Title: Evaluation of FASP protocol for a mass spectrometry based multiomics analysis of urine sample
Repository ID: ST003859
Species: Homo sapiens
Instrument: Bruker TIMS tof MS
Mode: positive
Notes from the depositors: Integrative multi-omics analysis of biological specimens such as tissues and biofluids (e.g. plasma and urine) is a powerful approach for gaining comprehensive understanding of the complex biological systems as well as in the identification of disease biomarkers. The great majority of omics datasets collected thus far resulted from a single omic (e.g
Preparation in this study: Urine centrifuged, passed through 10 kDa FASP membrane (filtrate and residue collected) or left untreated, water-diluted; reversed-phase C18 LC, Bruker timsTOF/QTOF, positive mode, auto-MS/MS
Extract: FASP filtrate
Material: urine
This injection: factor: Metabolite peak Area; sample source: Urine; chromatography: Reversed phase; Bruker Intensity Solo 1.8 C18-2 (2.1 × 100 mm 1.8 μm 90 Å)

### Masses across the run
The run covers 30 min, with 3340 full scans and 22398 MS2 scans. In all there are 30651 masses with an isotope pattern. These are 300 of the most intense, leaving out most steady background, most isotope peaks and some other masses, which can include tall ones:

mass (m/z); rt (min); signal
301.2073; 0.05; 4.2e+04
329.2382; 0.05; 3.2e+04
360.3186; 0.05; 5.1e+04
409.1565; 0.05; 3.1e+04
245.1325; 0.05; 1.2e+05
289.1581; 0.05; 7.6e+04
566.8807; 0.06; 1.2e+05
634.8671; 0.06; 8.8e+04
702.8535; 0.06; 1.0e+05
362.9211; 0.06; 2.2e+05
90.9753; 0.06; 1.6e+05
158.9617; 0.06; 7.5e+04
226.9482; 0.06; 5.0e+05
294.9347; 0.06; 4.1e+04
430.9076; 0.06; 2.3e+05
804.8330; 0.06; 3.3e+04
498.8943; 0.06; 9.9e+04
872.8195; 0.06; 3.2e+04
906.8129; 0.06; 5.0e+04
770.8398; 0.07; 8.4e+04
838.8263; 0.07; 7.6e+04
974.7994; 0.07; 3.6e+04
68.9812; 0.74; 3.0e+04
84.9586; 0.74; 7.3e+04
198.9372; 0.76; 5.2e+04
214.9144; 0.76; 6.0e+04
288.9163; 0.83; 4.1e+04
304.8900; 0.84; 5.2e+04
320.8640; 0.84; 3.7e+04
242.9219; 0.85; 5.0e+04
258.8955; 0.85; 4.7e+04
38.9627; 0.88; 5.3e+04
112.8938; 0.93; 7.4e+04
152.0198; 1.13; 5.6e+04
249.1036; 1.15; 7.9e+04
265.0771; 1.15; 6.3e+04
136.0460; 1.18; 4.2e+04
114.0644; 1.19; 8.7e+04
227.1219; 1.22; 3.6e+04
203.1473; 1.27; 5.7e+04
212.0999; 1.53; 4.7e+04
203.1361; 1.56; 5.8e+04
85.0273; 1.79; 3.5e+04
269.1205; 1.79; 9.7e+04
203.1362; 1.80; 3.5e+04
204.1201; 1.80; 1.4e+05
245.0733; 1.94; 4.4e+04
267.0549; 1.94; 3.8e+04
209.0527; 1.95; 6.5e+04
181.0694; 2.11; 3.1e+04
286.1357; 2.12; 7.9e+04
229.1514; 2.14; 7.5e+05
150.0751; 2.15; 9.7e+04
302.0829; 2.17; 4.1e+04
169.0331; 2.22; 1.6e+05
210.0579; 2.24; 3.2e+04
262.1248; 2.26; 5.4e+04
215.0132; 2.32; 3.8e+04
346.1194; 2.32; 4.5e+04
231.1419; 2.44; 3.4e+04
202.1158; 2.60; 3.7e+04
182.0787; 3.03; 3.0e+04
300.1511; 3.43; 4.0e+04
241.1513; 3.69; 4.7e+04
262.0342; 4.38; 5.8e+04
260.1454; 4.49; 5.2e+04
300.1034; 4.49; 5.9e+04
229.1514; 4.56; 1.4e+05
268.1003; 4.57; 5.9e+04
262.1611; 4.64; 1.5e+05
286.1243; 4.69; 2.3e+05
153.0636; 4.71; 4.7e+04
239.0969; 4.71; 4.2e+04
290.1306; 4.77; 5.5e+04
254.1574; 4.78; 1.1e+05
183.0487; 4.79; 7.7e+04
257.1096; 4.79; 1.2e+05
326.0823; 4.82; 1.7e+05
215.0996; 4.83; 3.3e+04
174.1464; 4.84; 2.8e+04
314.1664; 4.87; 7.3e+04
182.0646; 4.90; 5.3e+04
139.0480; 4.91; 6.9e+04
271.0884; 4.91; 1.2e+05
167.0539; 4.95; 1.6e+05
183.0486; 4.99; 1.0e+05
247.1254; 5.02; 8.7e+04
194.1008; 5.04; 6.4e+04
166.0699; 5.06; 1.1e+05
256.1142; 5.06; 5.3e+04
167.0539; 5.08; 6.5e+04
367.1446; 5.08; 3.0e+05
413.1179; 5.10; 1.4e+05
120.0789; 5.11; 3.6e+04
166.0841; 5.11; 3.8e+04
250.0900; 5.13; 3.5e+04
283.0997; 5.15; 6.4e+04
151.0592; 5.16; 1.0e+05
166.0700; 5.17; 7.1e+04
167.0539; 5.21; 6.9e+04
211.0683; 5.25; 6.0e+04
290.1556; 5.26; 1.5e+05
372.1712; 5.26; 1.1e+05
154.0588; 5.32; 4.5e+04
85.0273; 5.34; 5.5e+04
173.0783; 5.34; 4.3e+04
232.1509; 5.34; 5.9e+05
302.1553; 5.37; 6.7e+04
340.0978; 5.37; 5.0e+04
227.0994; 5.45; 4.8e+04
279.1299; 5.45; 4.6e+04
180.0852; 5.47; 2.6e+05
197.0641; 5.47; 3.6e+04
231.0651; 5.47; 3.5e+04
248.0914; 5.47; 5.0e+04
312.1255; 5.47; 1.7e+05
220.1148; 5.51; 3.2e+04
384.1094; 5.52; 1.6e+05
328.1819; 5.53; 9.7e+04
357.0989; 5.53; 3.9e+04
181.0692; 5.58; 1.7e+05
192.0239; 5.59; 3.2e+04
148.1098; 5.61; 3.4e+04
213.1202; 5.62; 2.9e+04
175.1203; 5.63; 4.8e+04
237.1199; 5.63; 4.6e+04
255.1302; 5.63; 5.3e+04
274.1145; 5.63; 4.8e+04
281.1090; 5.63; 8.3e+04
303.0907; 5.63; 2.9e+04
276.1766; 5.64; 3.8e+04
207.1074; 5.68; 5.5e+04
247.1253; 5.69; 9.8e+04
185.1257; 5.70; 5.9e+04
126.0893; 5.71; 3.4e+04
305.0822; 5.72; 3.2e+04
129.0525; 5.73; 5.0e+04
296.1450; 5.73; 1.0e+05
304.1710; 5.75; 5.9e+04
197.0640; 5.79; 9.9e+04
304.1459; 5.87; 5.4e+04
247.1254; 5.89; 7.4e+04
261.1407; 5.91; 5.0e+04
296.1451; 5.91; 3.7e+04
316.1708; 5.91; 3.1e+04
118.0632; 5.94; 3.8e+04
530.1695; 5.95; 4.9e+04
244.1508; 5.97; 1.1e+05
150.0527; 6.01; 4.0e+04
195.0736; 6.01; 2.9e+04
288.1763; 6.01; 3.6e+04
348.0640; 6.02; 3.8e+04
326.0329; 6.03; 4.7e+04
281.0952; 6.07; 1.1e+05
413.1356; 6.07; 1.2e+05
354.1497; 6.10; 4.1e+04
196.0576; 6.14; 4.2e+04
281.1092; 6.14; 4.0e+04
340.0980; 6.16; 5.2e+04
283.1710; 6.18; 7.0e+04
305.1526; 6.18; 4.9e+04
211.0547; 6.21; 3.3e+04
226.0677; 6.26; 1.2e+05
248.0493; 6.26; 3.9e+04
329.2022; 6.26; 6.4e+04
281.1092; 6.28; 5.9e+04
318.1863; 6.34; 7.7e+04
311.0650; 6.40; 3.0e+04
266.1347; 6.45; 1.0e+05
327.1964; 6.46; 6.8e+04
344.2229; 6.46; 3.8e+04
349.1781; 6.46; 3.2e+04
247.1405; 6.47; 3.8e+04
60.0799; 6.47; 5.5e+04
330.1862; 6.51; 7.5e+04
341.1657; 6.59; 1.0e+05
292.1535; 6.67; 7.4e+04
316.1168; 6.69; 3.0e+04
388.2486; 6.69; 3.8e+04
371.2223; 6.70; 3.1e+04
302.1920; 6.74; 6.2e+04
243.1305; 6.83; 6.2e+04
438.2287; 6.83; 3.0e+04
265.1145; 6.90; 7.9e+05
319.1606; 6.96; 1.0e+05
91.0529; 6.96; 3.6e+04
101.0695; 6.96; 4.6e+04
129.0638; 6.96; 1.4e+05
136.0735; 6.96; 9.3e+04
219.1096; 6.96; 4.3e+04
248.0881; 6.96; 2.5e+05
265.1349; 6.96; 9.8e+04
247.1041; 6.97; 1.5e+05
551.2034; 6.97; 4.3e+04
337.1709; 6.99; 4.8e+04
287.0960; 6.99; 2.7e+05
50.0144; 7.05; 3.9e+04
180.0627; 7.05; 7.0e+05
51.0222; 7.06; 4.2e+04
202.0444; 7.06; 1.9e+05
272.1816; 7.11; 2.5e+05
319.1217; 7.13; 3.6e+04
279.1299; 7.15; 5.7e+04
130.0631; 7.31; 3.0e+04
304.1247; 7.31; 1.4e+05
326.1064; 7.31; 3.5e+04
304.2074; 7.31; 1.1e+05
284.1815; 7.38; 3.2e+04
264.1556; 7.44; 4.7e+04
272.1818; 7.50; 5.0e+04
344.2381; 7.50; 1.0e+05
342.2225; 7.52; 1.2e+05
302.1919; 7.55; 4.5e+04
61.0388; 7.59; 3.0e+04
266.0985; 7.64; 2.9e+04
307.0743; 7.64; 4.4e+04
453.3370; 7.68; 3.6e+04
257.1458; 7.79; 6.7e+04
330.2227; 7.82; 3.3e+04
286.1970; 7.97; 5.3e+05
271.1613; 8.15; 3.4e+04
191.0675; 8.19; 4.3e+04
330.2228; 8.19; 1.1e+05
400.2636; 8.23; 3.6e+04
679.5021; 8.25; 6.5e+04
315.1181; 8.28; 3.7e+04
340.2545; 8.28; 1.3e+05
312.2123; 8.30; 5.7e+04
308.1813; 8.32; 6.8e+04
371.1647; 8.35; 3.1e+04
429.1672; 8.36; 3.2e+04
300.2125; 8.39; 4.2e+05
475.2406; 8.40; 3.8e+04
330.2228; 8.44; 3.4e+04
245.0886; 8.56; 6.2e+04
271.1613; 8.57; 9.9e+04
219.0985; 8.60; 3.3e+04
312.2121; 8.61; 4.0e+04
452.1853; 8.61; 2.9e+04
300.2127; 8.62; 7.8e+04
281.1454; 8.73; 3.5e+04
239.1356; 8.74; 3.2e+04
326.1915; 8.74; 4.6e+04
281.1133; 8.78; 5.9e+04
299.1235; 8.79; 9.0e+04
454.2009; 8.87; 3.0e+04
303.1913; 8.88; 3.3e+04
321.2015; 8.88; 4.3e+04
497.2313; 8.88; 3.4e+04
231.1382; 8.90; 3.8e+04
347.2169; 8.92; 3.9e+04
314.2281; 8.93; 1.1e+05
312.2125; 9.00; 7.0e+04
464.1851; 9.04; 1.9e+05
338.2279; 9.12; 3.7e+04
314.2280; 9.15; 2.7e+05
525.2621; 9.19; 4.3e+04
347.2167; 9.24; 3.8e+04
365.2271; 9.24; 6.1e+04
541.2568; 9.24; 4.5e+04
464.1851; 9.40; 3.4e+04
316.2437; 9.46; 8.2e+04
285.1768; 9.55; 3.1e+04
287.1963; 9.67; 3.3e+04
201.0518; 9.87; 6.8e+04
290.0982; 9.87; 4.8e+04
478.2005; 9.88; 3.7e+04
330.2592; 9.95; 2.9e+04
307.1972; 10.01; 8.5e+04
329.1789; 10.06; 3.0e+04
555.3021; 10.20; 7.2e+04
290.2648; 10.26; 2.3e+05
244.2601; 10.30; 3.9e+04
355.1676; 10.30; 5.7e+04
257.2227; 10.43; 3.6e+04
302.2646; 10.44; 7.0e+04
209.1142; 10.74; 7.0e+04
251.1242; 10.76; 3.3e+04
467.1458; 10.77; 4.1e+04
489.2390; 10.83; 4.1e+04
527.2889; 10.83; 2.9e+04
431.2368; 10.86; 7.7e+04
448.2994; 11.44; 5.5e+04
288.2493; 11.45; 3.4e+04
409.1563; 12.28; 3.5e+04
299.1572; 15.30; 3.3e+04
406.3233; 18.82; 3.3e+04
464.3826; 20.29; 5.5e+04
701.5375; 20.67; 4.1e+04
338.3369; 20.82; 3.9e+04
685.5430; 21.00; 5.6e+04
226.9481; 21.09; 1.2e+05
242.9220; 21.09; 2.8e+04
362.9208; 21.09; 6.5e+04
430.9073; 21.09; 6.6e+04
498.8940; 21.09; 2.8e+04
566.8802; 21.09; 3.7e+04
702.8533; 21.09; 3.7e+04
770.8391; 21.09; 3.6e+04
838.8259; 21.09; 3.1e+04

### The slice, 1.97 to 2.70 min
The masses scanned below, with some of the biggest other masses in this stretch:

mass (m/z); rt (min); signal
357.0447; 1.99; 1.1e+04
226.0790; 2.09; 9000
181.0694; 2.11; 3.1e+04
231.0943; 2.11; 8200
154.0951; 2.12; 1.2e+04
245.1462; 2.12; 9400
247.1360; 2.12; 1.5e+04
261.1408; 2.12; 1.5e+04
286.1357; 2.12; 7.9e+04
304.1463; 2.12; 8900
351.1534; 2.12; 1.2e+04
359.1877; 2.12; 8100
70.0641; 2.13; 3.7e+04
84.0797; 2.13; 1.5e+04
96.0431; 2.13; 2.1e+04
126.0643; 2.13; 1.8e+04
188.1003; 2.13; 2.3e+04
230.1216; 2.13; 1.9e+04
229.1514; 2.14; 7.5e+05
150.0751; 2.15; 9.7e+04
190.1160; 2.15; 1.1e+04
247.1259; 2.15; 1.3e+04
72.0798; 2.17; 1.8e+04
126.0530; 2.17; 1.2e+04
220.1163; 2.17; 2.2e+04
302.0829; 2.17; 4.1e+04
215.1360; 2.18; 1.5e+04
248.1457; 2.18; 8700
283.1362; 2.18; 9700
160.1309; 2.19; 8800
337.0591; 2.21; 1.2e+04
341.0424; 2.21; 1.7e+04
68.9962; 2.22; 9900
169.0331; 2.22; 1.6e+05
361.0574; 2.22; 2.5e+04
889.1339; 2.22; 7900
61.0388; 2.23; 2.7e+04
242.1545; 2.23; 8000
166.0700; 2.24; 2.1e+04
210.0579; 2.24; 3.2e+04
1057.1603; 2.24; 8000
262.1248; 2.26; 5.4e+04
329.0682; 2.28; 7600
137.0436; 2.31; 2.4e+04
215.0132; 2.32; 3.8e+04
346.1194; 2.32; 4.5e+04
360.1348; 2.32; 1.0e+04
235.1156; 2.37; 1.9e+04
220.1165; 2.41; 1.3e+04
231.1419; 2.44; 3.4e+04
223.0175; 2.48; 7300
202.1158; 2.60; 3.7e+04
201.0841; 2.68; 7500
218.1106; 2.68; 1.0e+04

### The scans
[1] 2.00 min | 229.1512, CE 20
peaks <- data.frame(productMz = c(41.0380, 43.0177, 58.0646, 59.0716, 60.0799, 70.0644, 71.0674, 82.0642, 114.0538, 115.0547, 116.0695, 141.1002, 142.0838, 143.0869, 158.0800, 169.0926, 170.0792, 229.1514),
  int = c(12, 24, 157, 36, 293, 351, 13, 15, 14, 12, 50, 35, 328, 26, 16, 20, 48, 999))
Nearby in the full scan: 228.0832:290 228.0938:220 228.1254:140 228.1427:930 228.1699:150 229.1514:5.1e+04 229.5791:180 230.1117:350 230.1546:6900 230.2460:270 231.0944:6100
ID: Tentatively Tmap, CC(C(=O)N1CCCC1C(=O)[O-])[N+](C)(C)C (C11H21N2O3, [M]+). Class: Carboxylic acids and derivatives.
Chance of each structure for C11H20N2O3 [M]+:
  Tmap, CC(C(=O)N1CCCC1C(=O)[O-])[N+](C)(C)C (68%)
  not listed (32%)
Peaks:
  229.1514 = precursor
  170.0792 = C8H12NO3+ loss of C3H9N
  158.0800 = C7H12NO3+ loss of C4H9N
  142.0838 = C7H12NO2+ loss of C4H9NO
  141.1002 = C7H13N2O+ loss of C4H8O2
  116.0695 = C5H10NO2+ loss of C6H11NO
  82.0642 = C5H8N+ loss of C6H13NO3
  70.0644 = C4H8N+ loss of C7H13NO3
  60.0799 = C3H10N+ loss of C8H11NO3
  58.0646 = C3H8N+ loss of C8H13NO3
  43.0177 = C2H3O+ loss of C9H18N2O2

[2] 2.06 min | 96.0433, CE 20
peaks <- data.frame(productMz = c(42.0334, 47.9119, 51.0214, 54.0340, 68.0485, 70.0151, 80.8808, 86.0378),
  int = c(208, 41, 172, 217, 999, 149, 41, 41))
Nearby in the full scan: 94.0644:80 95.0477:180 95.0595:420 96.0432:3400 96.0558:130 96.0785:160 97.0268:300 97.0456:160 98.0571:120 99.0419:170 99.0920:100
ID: C5H6NO+; most likely C5H5NO as [M+H]+. No structure assigned.
Chance of each structure for C5H5NO [M+H]+:
  4-Pyridinol, O=c1cc[nH]cc1 (14%)
  1H-Pyrrole-2-carbaldehyde, O=Cc1ccc[nH]1 (4%)
  2-aminocyclopenta-2,4-dien-1-one, NC1=CC=CC1=O (4%)
  not listed (78%)
Peaks:
  68.0485 = C4H6N+ loss of CO
  54.0340 = C3H4N+ loss of C2H2O
  51.0214 = C4H3+ loss of CH3NO
  42.0334 = C2H4N+ loss of C3H2O

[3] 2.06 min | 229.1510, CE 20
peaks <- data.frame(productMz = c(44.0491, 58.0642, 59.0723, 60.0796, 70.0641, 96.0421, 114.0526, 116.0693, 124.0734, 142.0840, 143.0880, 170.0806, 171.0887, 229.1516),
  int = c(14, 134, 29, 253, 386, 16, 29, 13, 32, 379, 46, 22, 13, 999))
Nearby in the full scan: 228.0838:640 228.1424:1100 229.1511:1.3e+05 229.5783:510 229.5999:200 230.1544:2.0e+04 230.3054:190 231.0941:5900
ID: Tentative composition C11H21N2O3+.
Peaks:
  229.1516 = precursor
  170.0806 = C8H12NO3+ loss of C3H9N
  142.0840 = C7H12NO2+ loss of C4H9NO
  124.0734 = C7H10NO+ loss of C4H11NO2
  114.0526 = C5H8NO2+ loss of C6H13NO
  96.0421 = C5H6NO+ loss of C6H15NO2
  70.0641 = C4H8N+ loss of C7H13NO3
  60.0796 = C3H10N+ loss of C8H11NO3
  58.0642 = C3H8N+ loss of C8H13NO3

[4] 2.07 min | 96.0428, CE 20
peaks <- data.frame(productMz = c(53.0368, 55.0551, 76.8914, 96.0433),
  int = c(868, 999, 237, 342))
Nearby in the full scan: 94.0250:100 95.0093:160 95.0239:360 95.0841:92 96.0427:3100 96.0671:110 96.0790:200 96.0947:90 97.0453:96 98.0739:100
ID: The ion is C5H6NO+. A better scan would help confirm this. Much of the strong signal is not assigned to this ion.

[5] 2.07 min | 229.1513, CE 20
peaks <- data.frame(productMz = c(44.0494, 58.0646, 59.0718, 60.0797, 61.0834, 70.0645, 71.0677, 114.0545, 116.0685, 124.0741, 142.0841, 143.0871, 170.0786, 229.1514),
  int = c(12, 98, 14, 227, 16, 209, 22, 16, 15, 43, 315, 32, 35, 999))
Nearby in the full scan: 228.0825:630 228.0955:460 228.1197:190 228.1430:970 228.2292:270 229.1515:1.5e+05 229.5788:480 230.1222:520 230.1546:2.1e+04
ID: Tentatively Tmap, CC(C(=O)N1CCCC1C(=O)[O-])[N+](C)(C)C (C11H21N2O3, [M]+). Class: Carboxylic acids and derivatives.
Chance of each structure for C11H20N2O3 [M]+:
  Tmap, CC(C(=O)N1CCCC1C(=O)[O-])[N+](C)(C)C (70%)
  not listed (30%)
Peaks:
  229.1514 = precursor
  170.0786 = C8H12NO3+ loss of C3H9N
  142.0841 = C7H12NO2+ loss of C4H9NO
  124.0741 = C7H10NO+ loss of C4H11NO2
  116.0685 = C5H10NO2+ loss of C6H11NO
  114.0545 = C5H8NO2+ loss of C6H13NO
  70.0645 = C4H8N+ loss of C7H13NO3
  60.0797 = C3H10N+ loss of C8H11NO3
  58.0646 = C3H8N+ loss of C8H13NO3

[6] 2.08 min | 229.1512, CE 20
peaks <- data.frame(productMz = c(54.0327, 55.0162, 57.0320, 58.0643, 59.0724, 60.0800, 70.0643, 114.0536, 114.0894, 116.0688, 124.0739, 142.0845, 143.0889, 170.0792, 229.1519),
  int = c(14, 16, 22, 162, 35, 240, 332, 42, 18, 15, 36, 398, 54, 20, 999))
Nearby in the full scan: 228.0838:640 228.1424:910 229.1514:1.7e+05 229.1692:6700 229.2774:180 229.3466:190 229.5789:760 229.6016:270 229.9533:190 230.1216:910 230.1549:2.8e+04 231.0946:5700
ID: Tentatively Tmap, CC(C(=O)N1CCCC1C(=O)[O-])[N+](C)(C)C (C11H21N2O3, [M]+). Class: Carboxylic acids and derivatives.
Chance of each structure for C11H20N2O3 [M]+:
  Tmap, CC(C(=O)N1CCCC1C(=O)[O-])[N+](C)(C)C (69%)
  not listed (31%)
Peaks:
  229.1519 = precursor
  170.0792 = C8H12NO3+ loss of C3H9N
  142.0845 = C7H12NO2+ loss of C4H9NO
  124.0739 = C7H10NO+ loss of C4H11NO2
  114.0894 = C6H12NO+ loss of C5H9NO2
  114.0536 = C5H8NO2+ loss of C6H13NO
  70.0643 = C4H8N+ loss of C7H13NO3
  60.0800 = C3H10N+ loss of C8H11NO3
  58.0643 = C3H8N+ loss of C8H13NO3
  57.0320 = C3H5O+ loss of C8H16N2O2
  55.0162 = C3H3O+ loss of C8H18N2O2

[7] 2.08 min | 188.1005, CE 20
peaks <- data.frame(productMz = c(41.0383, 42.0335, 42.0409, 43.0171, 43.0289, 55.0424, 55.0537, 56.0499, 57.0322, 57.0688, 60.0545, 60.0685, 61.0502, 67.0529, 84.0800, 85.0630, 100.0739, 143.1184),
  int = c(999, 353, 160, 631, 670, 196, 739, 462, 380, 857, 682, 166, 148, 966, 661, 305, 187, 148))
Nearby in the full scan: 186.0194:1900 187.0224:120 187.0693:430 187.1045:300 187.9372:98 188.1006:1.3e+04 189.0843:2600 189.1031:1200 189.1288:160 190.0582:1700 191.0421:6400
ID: C7H14N3O3+; most likely C7H13N3O3 as [M+H]+. No structure assigned. A better scan would help confirm this.
Chance of each structure for C7H13N3O3 [M+H]+:
  6-(diaminomethylideneamino)-2-oxohexanoic acid, NC(N)=NCCCCC(=O)C(=O)O (20%)
  5-guanidino-3-methyl-2-oxopentanoic acid, CC(CCNC(=N)N)C(=O)C(=O)O (12%)
  not listed (68%)
Peaks:
  100.0739 = C5H10NO+ loss of C2H4N2O2
  84.0800 = C5H10N+ loss of C2H4N2O3
  67.0529 = C5H7+ loss of C2H7N3O3
  57.0688 = C4H9+ loss of C3H5N3O3
  57.0322 = C3H5O+ loss of C4H9N3O2
  56.0499 = C3H6N+ loss of C4H8N2O3
  55.0537 = C4H7+ loss of C3H7N3O3
  43.0171 = C2H3O+ loss of C5H11N3O2
  42.0335 = C2H4N+ loss of C5H10N2O3
  41.0383 = C3H5+ loss of C4H9N3O3

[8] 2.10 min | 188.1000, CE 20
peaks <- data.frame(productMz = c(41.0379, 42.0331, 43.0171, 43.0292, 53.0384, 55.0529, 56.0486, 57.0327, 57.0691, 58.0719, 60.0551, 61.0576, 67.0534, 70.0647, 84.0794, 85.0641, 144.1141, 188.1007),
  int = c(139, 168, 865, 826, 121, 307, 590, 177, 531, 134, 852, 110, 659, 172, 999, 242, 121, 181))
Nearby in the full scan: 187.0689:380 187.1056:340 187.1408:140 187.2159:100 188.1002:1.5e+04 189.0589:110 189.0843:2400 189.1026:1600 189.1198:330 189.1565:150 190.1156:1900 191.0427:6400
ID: C7H14N3O3+; most likely C7H13N3O3 as [M+H]+. No structure assigned.
Chance of each structure for C7H13N3O3 [M+H]+:
  6-(diaminomethylideneamino)-2-oxohexanoic acid, NC(N)=NCCCCC(=O)C(=O)O (22%)
  5-guanidino-3-methyl-2-oxopentanoic acid, CC(CCNC(=N)N)C(=O)C(=O)O (14%)
  not listed (64%)
Peaks:
  188.1007 = precursor
  144.1141 = C6H14N3O+ loss of CO2
  85.0641 = C5H9O+ loss of C2H5N3O2
  84.0794 = C5H10N+ loss of C2H4N2O3
  70.0647 = C4H8N+ loss of C3H6N2O3
  67.0534 = C5H7+ loss of C2H7N3O3
  57.0691 = C4H9+ loss of C3H5N3O3
  57.0327 = C3H5O+ loss of C4H9N3O2
  56.0486 = C3H6N+ loss of C4H8N2O3
  55.0529 = C4H7+ loss of C3H7N3O3
  53.0384 = C4H5+ loss of C3H9N3O3
  43.0171 = C2H3O+ loss of C5H11N3O2
  42.0331 = C2H4N+ loss of C5H10N2O3
  41.0379 = C3H5+ loss of C4H9N3O3

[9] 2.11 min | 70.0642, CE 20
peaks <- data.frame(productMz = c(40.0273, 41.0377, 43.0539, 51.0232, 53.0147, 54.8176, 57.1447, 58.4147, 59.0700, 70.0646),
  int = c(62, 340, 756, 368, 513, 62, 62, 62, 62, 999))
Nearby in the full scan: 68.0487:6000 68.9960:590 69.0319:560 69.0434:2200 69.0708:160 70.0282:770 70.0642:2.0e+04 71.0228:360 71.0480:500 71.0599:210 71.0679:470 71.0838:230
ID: The ion is C4H8N+. A better scan would help confirm this.
Peaks:
  70.0646 = precursor
  43.0539 = C3H7+ loss of HCN
  41.0377 = C3H5+ loss of CH3N

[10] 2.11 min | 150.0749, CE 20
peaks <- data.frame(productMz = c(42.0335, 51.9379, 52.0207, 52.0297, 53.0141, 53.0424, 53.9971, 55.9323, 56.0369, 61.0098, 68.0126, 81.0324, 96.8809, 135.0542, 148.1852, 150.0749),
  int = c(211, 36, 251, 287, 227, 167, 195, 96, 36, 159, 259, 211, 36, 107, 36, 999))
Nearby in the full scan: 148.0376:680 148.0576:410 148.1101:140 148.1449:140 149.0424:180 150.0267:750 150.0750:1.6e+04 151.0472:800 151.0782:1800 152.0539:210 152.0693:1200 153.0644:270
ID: Tentative composition C5H12NO4+. A better scan would help confirm this.

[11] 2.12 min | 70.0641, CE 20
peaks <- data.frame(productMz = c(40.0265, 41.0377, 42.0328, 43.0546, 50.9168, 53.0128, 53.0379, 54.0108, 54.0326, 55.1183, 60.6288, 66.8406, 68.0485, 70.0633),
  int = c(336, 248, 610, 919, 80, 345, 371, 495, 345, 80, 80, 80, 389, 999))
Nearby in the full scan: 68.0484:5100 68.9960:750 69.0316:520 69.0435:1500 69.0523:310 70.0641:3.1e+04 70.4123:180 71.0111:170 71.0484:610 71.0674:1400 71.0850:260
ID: C4H8N+; most likely C4H7N as [M+H]+. No structure assigned.
Chance of each structure for C4H7N [M+H]+:
  Butyronitrile, CCCC#N (11%)
  1-Pyrroline, C1=NCCC1 (10%)
  Isobutyronitrile, CC(C)C#N (7%)
  not listed (72%)
Peaks:
  70.0633 = precursor
  54.0326 = C3H4N+ loss of CH4
  53.0379 = C4H5+ loss of NH3
  43.0546 = C3H7+ loss of HCN
  42.0328 = C2H4N+ loss of C2H4
  41.0377 = C3H5+ loss of CH3N

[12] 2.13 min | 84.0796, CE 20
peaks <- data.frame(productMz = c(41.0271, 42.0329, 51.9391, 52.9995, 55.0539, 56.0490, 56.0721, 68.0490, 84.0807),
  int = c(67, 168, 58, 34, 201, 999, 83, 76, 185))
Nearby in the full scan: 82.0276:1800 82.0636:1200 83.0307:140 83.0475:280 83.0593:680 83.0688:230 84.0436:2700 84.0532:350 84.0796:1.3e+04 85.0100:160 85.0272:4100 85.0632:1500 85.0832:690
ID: Appears at about the same time as scan 7, which has this ion among its fragments, so it may be a piece formed before the scan. From this scan alone: The ion is C5H10N+.
Chance of each structure:
  Prolinol, OCC1CCCN1 as [M+H-H2O]+ (13%)
  piperidin-3-ol, OC1CCCNC1 as [M+H-H2O]+ (10%)
  Tetrahydropyridine, C1=CNCCC1 as [M+H]+ (5%)
  not listed (72%)
Peaks:
  84.0807 = precursor
  68.0490 = C4H6N+ loss of CH4
  56.0490 = C3H6N+ loss of C2H4
  55.0539 = C4H7+ loss of CH3N
  42.0329 = C2H4N+ loss of C3H6

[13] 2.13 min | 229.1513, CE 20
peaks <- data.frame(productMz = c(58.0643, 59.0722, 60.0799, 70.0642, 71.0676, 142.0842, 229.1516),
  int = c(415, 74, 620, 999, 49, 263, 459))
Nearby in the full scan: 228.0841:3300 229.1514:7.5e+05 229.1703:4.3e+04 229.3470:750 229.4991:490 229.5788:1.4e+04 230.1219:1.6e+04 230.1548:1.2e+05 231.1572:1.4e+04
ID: Tentative composition C11H21N2O3+.
Peaks:
  229.1516 = precursor
  142.0842 = C7H12NO2+ loss of C4H9NO
  70.0642 = C4H8N+ loss of C7H13NO3
  60.0799 = C3H10N+ loss of C8H11NO3
  58.0643 = C3H8N+ loss of C8H13NO3

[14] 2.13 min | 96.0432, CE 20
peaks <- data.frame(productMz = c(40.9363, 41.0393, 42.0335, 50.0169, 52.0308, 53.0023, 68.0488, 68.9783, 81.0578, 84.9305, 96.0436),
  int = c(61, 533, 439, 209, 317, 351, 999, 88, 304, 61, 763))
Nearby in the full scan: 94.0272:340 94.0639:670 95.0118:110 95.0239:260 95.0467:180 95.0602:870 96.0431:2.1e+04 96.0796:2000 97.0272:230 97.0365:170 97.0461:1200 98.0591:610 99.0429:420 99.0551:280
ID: Tentative composition C5H6NO+.
Peaks:
  96.0436 = precursor
  68.0488 = C4H6N+ loss of CO
  53.0023 = C3HO+ loss of C2H5N
  42.0335 = C2H4N+ loss of C3H2O
  41.0393 = C3H5+ loss of C2HNO

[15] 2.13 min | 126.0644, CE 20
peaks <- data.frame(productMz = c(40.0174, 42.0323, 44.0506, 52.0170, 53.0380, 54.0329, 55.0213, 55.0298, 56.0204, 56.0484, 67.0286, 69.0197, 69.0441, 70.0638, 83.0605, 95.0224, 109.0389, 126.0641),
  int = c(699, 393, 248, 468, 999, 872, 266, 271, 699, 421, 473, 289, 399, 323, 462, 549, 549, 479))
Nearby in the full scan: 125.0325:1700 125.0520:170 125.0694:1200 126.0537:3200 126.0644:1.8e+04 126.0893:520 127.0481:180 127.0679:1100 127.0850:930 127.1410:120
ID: The ion is C5H8N3O+.
Peaks:
  126.0641 = precursor
  109.0389 = C5H5N2O+ loss of NH3
  95.0224 = C4H3N2O+ loss of CH5N
  83.0605 = C4H7N2+ loss of HNCO
  70.0638 = C4H8N+ loss of CN2O
  69.0441 = C3H5N2+ loss of C2H3NO
  67.0286 = C3H3N2+ loss of C2H5NO
  56.0484 = C3H6N+ loss of C2H2N2O
  55.0298 = C2H3N2+ loss of C3H5NO
  54.0329 = C3H4N+ loss of C2H4N2O
  53.0380 = C4H5+ loss of CH3N3O
  52.0170 = C3H2N+ loss of C2H6N2O
  44.0506 = C2H6N+ loss of C3H2N2O
  42.0323 = C2H4N+ loss of C3H4N2O
  40.0174 = C2H2N+ loss of C3H6N2O

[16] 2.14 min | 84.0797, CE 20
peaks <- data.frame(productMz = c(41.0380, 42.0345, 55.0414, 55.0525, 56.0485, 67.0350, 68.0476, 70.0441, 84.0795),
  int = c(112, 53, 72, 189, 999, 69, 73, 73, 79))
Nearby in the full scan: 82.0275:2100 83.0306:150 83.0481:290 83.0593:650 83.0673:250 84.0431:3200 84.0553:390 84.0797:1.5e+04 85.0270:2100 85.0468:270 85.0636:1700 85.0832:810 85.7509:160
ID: Comes out with scan 7, whose fragments include this mass, so it may be a piece formed before the scan. Going by this scan only: The ion is C5H10N+.
Peaks:
  84.0795 = precursor
  68.0476 = C4H6N+ loss of CH4
  56.0485 = C3H6N+ loss of C2H4
  55.0525 = C4H7+ loss of CH3N
  42.0345 = C2H4N+ loss of C3H6
  41.0380 = C3H5+ loss of C2H5N

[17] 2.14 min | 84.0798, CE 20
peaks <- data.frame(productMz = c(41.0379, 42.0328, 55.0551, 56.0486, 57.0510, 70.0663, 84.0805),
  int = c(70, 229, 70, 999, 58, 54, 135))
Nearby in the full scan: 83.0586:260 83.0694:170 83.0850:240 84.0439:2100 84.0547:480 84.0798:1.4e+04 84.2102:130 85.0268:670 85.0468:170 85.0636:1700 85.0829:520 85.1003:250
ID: Elutes with scan 7, which has this ion among its fragments, so it may be a piece broken off in the ion source. Without that clue: The ion is C5H10N+.
Peaks:
  84.0805 = precursor
  70.0663 = C4H8N+ loss of CH2
  56.0486 = C3H6N+ loss of C2H4
  55.0551 = C4H7+ loss of CH3N
  42.0328 = C2H4N+ loss of C3H6
  41.0379 = C3H5+ loss of C2H5N

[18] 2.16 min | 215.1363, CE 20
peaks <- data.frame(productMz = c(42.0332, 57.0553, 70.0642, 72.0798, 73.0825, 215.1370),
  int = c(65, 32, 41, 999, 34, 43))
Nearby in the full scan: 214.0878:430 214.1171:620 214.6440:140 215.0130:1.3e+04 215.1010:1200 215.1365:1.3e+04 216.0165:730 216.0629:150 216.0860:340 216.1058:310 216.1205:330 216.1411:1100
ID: C10H19N2O3+; most likely C10H18N2O3 as [M+H]+. No structure assigned. Class: Carboxylic acids and derivatives.
Peaks:
  215.1370 = precursor
  72.0798 = C4H10N+ loss of C6H9NO3
  70.0642 = C4H8N+ loss of C6H11NO3
  42.0332 = C2H4N+ loss of C8H15NO3

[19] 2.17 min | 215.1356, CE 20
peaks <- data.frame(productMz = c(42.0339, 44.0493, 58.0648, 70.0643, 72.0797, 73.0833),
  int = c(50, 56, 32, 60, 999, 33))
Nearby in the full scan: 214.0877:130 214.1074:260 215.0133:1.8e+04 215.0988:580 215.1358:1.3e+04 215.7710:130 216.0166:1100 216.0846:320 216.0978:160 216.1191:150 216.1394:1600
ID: C10H19N2O3+; most likely C10H18N2O3 as [M+H]+. No structure assigned. Class: Carboxylic acids and derivatives.
Peaks:
  72.0797 = C4H10N+ loss of C6H9NO3
  70.0643 = C4H8N+ loss of C6H11NO3
  44.0493 = C2H6N+ loss of C8H13NO3
  42.0339 = C2H4N+ loss of C8H15NO3

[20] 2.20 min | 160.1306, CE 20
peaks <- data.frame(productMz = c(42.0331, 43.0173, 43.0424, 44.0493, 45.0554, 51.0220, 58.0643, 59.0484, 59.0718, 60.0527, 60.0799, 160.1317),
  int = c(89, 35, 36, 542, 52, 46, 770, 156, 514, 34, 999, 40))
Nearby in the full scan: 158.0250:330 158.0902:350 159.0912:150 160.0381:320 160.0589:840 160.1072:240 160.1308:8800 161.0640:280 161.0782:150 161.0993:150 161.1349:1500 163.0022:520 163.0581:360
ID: The ion is C8H18NO2+.
Peaks:
  160.1317 = precursor
  60.0799 = C3H10N+ loss of C5H8O2
  59.0484 = C3H7O+ loss of C5H11NO
  58.0643 = C3H8N+ loss of C5H10O2
  51.0220 = C4H3+
  44.0493 = C2H6N+ loss of C6H12O2
  42.0331 = C2H4N+ loss of C6H14O2

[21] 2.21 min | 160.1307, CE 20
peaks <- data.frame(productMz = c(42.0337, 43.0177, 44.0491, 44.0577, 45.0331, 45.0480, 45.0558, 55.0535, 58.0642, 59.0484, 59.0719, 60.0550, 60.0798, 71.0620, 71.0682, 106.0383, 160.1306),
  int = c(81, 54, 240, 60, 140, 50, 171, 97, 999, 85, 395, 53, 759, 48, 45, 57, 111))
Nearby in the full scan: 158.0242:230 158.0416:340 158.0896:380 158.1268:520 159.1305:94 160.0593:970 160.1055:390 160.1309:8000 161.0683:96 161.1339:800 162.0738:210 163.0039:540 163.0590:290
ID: The ion is C8H18NO2+. Class: Carboxylic acids and derivatives.
Peaks:
  160.1306 = precursor
  60.0798 = C3H10N+ loss of C5H8O2
  59.0484 = C3H7O+ loss of C5H11NO
  58.0642 = C3H8N+ loss of C5H10O2
  55.0535 = C4H7+ loss of C4H11NO2
  45.0331 = C2H5O+ loss of C6H13NO
  44.0491 = C2H6N+ loss of C6H12O2
  43.0177 = C2H3O+ loss of C6H15NO
  42.0337 = C2H4N+ loss of C6H14O2

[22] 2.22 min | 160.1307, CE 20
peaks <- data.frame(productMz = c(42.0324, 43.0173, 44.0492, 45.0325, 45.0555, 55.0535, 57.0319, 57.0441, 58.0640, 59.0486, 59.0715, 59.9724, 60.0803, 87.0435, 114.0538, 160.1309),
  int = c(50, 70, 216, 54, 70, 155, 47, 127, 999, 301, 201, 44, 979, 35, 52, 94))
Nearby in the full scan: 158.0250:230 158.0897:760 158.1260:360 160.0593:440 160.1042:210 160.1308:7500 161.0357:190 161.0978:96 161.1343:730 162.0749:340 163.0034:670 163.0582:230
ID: The ion is C8H18NO2+.
Peaks:
  160.1309 = precursor
  60.0803 = C3H10N+ loss of C5H8O2
  59.0486 = C3H7O+ loss of C5H11NO
  58.0640 = C3H8N+ loss of C5H10O2
  57.0319 = C3H5O+ loss of C5H13NO
  55.0535 = C4H7+ loss of C4H11NO2
  45.0325 = C2H5O+ loss of C6H13NO
  44.0492 = C2H6N+ loss of C6H12O2
  43.0173 = C2H3O+ loss of C6H15NO
  42.0324 = C2H4N+ loss of C6H14O2

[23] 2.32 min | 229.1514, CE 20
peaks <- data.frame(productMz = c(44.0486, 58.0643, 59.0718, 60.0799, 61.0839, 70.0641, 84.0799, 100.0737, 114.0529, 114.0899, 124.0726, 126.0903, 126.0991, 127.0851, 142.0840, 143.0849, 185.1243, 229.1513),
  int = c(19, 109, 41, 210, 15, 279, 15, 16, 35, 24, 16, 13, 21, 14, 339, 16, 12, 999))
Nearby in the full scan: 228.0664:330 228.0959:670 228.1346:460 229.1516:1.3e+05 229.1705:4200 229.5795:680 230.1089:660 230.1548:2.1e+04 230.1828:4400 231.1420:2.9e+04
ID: Tentative composition C11H21N2O3+.
Peaks:
  229.1513 = precursor
  142.0840 = C7H12NO2+ loss of C4H9NO
  127.0851 = C6H11N2O+ loss of C5H10O2
  114.0899 = C6H12NO+ loss of C5H9NO2
  114.0529 = C5H8NO2+ loss of C6H13NO
  100.0737 = C5H10NO+ loss of C6H11NO2
  84.0799 = C5H10N+ loss of C6H11NO3
  70.0641 = C4H8N+ loss of C7H13NO3
  60.0799 = C3H10N+ loss of C8H11NO3
  58.0643 = C3H8N+ loss of C8H13NO3
  44.0486 = C2H6N+ loss of C9H15NO3

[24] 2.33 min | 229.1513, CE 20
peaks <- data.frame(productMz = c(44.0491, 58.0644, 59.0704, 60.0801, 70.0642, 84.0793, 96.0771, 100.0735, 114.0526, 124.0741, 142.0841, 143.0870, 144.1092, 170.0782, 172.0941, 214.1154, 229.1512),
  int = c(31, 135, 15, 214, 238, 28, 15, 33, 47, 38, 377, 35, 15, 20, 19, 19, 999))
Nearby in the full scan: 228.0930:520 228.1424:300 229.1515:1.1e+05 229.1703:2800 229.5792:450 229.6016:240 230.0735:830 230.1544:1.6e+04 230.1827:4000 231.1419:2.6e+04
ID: Tentatively Tmap, CC(C(=O)N1CCCC1C(=O)[O-])[N+](C)(C)C (C11H21N2O3, [M]+). Class: Carboxylic acids and derivatives.
Chance of each structure for C11H20N2O3 [M]+:
  Tmap, CC(C(=O)N1CCCC1C(=O)[O-])[N+](C)(C)C (69%)
  not listed (31%)
Peaks:
  229.1512 = precursor
  172.0941 = C8H14NO3+ loss of C3H7N
  142.0841 = C7H12NO2+ loss of C4H9NO
  124.0741 = C7H10NO+ loss of C4H11NO2
  114.0526 = C5H8NO2+ loss of C6H13NO
  100.0735 = C5H10NO+ loss of C6H11NO2
  84.0793 = C5H10N+ loss of C6H11NO3
  70.0642 = C4H8N+ loss of C7H13NO3
  60.0801 = C3H10N+ loss of C8H11NO3
  58.0644 = C3H8N+ loss of C8H13NO3
  44.0491 = C2H6N+ loss of C9H15NO3

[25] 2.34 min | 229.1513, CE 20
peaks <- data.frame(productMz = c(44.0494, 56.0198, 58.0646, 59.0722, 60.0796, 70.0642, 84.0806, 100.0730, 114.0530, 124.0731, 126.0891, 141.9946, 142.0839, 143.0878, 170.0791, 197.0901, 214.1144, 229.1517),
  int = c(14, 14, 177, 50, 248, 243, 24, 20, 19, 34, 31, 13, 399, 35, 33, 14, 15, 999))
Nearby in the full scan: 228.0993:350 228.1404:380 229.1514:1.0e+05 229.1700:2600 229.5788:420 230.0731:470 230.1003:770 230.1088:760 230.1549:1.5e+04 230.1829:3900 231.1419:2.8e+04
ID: Tentatively Tmap, CC(C(=O)N1CCCC1C(=O)[O-])[N+](C)(C)C (C11H21N2O3, [M]+). Class: Carboxylic acids and derivatives.
Chance of each structure for C11H20N2O3 [M]+:
  Tmap, CC(C(=O)N1CCCC1C(=O)[O-])[N+](C)(C)C (68%)
  not listed (32%)
Peaks:
  229.1517 = precursor
  170.0791 = C8H12NO3+ loss of C3H9N
  142.0839 = C7H12NO2+ loss of C4H9NO
  126.0891 = C7H12NO+ loss of C4H9NO2
  114.0530 = C5H8NO2+ loss of C6H13NO
  84.0806 = C5H10N+ loss of C6H11NO3
  70.0642 = C4H8N+ loss of C7H13NO3
  60.0796 = C3H10N+ loss of C8H11NO3
  58.0646 = C3H8N+ loss of C8H13NO3

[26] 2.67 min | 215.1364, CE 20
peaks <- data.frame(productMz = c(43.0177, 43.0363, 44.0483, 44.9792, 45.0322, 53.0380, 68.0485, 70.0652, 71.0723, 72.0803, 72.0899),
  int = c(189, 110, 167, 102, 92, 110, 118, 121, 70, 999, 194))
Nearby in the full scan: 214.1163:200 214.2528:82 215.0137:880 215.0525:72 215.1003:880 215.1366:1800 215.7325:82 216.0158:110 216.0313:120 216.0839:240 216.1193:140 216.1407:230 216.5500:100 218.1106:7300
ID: C10H19N2O3+; most likely C10H18N2O3 as [M+H]+. No structure assigned. Class: Carboxylic acids and derivatives. A better scan would help confirm this. The spectrum may be mixed.
Chance of each structure for C10H18N2O3 [M+H]+:
  CC(C(=O)N1CCCC1C(=O)O)N(C)C (11%)
  not listed (89%)
Peaks:
  72.0803 = C4H10N+ loss of C6H9NO3
  70.0652 = C4H8N+ loss of C6H11NO3
  68.0485 = C4H6N+ loss of C6H13NO3
  53.0380 = C4H5+ loss of C6H14N2O3
  45.0322 = C2H5O+ loss of C8H14N2O2
  44.0483 = C2H6N+ loss of C8H13NO3
  43.0177 = C2H3O+ loss of C8H16N2O2

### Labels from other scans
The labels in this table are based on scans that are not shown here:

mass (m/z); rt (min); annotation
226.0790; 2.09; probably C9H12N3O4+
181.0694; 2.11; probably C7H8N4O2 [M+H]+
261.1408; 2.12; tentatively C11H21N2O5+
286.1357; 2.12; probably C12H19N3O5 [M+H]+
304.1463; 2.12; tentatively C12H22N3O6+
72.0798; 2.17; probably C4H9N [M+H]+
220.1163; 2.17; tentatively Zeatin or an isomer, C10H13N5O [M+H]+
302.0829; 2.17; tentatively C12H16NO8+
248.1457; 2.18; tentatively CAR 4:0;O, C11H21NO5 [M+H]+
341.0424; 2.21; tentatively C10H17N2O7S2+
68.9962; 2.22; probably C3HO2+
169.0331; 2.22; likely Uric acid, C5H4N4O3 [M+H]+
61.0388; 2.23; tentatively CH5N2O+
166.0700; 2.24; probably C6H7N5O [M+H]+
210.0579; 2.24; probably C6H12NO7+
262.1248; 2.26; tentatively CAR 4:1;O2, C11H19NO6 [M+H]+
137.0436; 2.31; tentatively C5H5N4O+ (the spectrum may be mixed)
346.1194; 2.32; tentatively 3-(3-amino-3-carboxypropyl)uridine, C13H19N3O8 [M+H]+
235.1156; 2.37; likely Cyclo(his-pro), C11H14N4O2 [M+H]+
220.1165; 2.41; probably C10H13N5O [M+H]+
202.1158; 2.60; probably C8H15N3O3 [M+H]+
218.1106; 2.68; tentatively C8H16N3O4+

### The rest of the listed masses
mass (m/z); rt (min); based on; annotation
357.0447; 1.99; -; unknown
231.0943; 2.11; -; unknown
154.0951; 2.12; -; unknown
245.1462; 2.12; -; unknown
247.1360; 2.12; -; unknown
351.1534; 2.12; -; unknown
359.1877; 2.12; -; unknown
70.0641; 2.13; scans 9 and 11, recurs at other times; probably C4H7N [M+H]+ (perhaps background, or a peak's tail)
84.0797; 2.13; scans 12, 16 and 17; C5H10N+
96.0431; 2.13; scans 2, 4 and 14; probably C5H5NO [M+H]+
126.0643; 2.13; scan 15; C5H8N3O+
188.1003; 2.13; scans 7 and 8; probably C7H13N3O3 [M+H]+
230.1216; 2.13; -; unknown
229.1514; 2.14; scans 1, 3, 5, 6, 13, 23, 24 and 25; tentatively Tmap, C11H21N2O3 [M]+
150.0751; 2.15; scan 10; tentatively C5H12NO4+
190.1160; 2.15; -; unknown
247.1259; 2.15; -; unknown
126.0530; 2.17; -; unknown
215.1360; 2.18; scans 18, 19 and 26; probably C10H18N2O3 [M+H]+
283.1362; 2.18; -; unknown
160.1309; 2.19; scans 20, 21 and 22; C8H18NO2+
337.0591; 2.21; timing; probably [2M+H]+ of the molecule that gives 169.0331 (likely Uric acid)
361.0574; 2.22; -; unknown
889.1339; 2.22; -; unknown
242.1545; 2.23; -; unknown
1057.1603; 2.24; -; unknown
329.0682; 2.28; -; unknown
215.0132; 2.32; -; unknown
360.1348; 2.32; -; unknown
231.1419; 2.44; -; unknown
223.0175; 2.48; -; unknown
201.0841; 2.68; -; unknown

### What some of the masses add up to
- At 2.22 min, 2 masses probably come from one molecule, likely Uric acid (C5H4N4O3): 169.0331 [M+H]+ and 337.0591 [2M+H]+.